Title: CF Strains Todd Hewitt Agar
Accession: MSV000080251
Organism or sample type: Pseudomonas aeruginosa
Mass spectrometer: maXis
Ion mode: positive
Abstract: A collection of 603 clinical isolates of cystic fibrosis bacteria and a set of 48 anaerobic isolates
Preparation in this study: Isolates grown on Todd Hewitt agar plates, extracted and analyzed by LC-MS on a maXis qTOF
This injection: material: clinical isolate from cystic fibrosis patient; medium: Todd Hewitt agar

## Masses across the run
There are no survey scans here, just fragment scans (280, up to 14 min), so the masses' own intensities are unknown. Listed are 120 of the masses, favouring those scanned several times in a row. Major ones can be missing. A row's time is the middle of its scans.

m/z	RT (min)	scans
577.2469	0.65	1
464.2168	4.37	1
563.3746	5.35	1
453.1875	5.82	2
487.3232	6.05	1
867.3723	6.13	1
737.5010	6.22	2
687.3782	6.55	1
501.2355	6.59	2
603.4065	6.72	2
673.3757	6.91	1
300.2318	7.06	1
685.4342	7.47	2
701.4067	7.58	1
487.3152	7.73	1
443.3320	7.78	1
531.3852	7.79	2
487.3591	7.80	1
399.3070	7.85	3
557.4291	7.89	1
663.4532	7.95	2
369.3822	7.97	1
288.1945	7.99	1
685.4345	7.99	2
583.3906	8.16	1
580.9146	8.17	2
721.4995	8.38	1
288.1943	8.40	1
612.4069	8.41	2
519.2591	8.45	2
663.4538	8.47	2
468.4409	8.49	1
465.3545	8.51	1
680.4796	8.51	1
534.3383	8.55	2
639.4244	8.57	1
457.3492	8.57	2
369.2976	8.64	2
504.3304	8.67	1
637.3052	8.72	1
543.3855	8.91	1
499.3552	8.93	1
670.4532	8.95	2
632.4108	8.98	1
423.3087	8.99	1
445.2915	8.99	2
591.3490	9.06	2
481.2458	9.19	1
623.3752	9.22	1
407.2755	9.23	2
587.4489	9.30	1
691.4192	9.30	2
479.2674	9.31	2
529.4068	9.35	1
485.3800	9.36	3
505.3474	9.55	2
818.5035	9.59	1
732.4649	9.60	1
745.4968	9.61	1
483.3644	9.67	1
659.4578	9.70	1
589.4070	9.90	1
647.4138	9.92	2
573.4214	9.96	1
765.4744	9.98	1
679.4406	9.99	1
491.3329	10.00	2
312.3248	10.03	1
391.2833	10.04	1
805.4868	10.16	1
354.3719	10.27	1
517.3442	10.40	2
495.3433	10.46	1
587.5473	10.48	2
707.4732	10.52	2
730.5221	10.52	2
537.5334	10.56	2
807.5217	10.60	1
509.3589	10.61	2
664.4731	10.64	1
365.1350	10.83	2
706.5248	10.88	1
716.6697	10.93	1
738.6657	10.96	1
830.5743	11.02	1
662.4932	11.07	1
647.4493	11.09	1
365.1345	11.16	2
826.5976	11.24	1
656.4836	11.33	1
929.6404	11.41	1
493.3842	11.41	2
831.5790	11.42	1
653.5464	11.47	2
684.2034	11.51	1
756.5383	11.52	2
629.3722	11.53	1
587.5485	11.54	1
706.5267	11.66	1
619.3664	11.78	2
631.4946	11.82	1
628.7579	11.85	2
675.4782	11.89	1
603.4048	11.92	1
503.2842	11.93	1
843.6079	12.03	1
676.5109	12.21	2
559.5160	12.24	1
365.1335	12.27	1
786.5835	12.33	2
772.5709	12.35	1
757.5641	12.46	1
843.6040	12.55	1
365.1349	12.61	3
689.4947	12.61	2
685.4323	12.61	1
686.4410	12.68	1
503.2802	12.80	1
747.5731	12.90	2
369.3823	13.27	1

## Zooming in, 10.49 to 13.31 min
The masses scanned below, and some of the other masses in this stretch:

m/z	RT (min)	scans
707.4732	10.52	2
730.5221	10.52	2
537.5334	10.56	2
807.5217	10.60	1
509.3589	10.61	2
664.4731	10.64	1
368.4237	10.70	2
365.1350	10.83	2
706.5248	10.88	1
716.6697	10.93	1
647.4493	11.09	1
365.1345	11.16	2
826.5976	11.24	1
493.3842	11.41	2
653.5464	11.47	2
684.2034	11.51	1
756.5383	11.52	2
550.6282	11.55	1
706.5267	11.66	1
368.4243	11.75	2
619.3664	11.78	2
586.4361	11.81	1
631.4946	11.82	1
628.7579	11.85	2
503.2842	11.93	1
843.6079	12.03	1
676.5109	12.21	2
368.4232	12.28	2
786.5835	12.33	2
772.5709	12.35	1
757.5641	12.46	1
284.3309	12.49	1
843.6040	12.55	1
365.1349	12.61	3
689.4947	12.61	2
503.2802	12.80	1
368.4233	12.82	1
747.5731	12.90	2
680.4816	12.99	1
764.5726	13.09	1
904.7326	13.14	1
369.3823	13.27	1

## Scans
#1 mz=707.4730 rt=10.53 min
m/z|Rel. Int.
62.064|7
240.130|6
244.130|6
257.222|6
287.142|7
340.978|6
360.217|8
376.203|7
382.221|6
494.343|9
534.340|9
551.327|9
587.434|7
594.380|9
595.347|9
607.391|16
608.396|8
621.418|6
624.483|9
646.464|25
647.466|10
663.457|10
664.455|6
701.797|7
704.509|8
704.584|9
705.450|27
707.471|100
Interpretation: Formula: undetermined. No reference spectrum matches.

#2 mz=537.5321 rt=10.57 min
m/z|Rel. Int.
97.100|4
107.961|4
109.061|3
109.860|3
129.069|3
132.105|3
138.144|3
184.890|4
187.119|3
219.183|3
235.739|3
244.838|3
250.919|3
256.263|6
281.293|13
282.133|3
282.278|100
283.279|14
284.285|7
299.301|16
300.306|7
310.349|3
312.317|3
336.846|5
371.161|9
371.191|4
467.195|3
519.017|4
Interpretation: Likely formula C34H68N2O2 ([M+H]+, ion C34H69N2O2+). A better scan would help confirm this. Estimated probability 0.77.
Structure candidates for C34H68N2O2 [M+H]+, most likely first:
  N-[2-(hexadecanoylamino)ethyl]hexadecanamide, CCCCCCCCCCCCCCCC(=O)NCCNC(=O)CCCCCCCCCCCCCCC 0.28
  2-hexyl-N-[2-(2-hexyldecanoylamino)ethyl]decanamide, CCCCCCCCC(CCCCCC)C(=O)NCCNC(=O)C(CCCCCC)CCCCCCCC 0.03
  something else 0.69
Peaks:
  282.278: C18H36NO+
  281.293: C18H37N2+
  256.263: C16H34NO+

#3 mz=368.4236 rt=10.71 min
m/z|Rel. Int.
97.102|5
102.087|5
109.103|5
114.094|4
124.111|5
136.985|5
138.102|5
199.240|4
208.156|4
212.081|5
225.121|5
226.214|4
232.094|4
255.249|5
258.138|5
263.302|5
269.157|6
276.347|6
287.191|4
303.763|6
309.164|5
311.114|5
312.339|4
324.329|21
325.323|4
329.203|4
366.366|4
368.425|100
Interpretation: The ion is C25H54N+. A better scan would help confirm this.

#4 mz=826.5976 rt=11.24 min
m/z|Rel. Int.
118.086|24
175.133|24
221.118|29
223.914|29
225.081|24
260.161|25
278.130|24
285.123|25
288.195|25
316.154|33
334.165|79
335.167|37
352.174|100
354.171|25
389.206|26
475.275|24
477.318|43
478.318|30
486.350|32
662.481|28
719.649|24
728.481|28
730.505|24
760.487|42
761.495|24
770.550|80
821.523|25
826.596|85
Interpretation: Small ions: 118.086 C5H12NO2+. Formula: undetermined. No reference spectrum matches.

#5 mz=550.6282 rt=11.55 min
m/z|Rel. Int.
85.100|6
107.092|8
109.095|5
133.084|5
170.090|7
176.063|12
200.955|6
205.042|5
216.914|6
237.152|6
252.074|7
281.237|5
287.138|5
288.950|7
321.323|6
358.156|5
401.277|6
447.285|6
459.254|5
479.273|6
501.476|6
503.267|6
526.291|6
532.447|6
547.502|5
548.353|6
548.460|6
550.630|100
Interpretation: Ion formula probably C38H80N+.

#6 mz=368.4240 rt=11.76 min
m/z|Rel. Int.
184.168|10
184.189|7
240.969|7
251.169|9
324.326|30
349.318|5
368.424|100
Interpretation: Ion formula probably C25H54N+. A better scan would help confirm this.

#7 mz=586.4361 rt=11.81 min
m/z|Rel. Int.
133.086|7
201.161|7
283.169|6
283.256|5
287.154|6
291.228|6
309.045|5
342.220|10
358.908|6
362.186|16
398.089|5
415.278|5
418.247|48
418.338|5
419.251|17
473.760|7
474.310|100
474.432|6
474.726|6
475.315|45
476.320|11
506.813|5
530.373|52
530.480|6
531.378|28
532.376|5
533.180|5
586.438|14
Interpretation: Likely formula C36H60NO3P ([M+H]+, ion C36H61NO3P+). Estimated probability 0.78.
Structure candidates for C36H60NO3P [M+H]+, most likely first:
  CCCCN(CCCC)P(=O)(Oc1ccc(C(C)(C)C)cc1C(C)(C)C)Oc1ccc(C(C)(C)C)cc1C(C)(C)C (in silico) 0.11
  CC(C)(C)c1cc(C(C)(C)C)c(OP(N)(=O)Oc2c(C(C)(C)C)cc(C(C)(C)C)cc2C(C)(C)C)c(C(C)(C)C)c1 (in silico) 0.03
  something else 0.86
Peaks:
  586.438: C36H61NO3P+ precursor
  530.373: C32H53NO3P+ loss of C4H8
  474.310: C28H45NO3P+ loss of C8H16
  418.247: C24H37NO3P+ loss of C12H24
  362.186: C20H29NO3P+
  342.220: C18H33NO3P+

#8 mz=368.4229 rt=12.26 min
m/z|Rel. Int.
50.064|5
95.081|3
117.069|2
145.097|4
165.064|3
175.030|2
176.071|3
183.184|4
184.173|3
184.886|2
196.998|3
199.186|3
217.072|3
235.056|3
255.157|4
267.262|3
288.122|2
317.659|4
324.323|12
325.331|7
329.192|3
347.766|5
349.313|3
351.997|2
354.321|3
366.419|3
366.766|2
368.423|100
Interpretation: Ion formula probably C25H54N+. A better scan would help confirm this.

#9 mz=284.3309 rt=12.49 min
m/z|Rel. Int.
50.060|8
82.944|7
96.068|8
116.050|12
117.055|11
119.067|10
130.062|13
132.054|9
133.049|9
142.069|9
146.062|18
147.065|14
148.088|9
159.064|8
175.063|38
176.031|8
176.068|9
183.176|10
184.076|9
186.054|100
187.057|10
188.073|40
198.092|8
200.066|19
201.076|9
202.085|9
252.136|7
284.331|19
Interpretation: Ion formula probably C19H42N+. Much of the strong signal is not assigned to this ion.

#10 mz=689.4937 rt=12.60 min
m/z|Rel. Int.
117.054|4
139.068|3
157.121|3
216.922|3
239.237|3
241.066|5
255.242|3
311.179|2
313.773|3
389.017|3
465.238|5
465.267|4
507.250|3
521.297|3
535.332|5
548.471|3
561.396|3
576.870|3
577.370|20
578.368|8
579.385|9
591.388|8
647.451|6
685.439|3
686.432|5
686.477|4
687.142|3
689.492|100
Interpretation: Precursor loses C2H8NO4P to 548.471. Small ions: 117.054 C5H9O3+. Formula: undetermined. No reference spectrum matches.

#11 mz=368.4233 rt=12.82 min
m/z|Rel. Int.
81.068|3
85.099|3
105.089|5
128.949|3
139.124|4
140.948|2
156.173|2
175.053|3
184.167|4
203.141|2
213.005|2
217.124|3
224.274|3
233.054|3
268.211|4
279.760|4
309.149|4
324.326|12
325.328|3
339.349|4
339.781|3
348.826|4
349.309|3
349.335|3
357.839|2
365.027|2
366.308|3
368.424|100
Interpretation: Ion formula probably C25H54N+. A better scan would help confirm this.

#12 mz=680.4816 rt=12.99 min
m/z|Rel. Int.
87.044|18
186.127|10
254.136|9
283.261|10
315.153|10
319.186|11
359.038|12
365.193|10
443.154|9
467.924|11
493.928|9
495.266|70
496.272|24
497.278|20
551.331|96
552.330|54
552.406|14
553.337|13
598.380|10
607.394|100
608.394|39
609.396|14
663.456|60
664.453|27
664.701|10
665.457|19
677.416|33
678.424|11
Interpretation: [M+NH4]+ of C42H63O4P; probably Tris(2,4-di-tert-butylphenyl)phosphate, CC(C)(C)c1ccc(OP(=O)(Oc2ccc(C(C)(C)C)cc2C(C)(C)C)Oc2ccc(C(C)(C)C)cc2C(C)(C)C)c(C(C)(C)C)c1 or a near isomer. Estimated probability 0.79. Class: Organic phosphoric acids and derivatives.
Structure candidates for C42H63O4P [M+NH4]+, most likely first:
  Tris(2,4-di-tert-butylphenyl)phosphate, CC(C)(C)c1ccc(OP(=O)(Oc2ccc(C(C)(C)C)cc2C(C)(C)C)Oc2ccc(C(C)(C)C)cc2C(C)(C)C)c(C(C)(C)C)c1 0.41
  something else 0.59
Peaks:
  663.456: C42H64O4P+ loss of NH3
  607.394: C38H56O4P+ loss of C4H11N
  551.331: C34H48O4P+ loss of C8H19N
  497.278: C30H42O4P+ loss of C12H25N
  495.266: C30H40O4P+ loss of C12H27N
  186.127: C13H16N+

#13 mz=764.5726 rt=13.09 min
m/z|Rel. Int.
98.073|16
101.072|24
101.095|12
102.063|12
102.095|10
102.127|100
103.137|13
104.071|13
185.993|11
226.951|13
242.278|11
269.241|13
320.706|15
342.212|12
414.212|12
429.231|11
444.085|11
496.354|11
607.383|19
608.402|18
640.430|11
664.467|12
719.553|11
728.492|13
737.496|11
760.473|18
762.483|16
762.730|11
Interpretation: Precursor loses CH3NO to 719.553. Small ions: 104.071 C4H10NO2+, 102.127 C6H16N+, 101.072 C4H9N2O+. Formula: undetermined. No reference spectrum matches.

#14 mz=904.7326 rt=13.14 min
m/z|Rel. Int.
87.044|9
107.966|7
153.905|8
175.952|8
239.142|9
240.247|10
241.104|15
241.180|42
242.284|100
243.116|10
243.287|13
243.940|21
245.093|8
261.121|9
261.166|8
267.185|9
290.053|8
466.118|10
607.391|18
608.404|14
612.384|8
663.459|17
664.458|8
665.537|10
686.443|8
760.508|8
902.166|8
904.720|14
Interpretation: Ion formula probably C58H98NO6+. A better scan would help confirm this. Estimated probability 0.76.
Peaks:
  664.458: C41H62NO6+
  663.459: C42H63O6+
  243.116: C19H15+
  242.284: C16H36N+
  241.180: C14H25O3+
  239.142: C17H19O+
  87.044: C4H7O2+

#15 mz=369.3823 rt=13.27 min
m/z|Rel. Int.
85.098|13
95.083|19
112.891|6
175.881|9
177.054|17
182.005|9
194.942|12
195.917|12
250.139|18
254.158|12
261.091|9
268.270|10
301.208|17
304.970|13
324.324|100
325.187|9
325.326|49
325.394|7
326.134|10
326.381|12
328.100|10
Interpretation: Ion formula probably C23H49N2O+.

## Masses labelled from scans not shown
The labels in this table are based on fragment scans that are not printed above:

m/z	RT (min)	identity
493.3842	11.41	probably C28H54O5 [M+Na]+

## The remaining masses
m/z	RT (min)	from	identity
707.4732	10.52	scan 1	not assigned
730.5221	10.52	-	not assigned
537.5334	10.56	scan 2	probably C34H68N2O2 [M+H]+
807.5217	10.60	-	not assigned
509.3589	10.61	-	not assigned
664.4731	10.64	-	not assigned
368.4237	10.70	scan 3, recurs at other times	probably C25H54N+ (perhaps background, or a peak's tail)
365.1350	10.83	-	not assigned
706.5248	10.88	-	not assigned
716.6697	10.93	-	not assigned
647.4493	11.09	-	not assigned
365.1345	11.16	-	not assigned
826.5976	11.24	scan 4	not assigned
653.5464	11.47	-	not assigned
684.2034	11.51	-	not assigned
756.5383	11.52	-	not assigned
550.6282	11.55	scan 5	tentatively C38H80N+
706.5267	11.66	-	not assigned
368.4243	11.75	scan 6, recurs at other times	tentatively C25H54N+ (perhaps background, or a peak's tail)
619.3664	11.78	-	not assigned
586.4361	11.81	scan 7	probably C36H60NO3P [M+H]+
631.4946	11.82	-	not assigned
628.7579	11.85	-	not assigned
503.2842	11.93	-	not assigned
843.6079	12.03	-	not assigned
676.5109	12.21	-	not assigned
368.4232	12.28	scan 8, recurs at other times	tentatively C25H54N+ (perhaps background, or a peak's tail)
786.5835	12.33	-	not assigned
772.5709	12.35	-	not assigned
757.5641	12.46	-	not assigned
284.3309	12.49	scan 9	tentatively C19H42N+ (the spectrum may be mixed)
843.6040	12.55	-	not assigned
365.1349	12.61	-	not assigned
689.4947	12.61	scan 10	not assigned
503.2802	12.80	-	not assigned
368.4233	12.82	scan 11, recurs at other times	tentatively C25H54N+ (perhaps background, or a peak's tail)
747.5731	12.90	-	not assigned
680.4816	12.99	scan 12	likely Tris(2,4-di-tert-butylphenyl)phosphate or an isomer, C42H63O4P [M+NH4]+, usually a lab contaminant
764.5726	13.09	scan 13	not assigned
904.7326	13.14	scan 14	tentatively C58H98NO6+
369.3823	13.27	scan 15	tentatively C23H49N2O+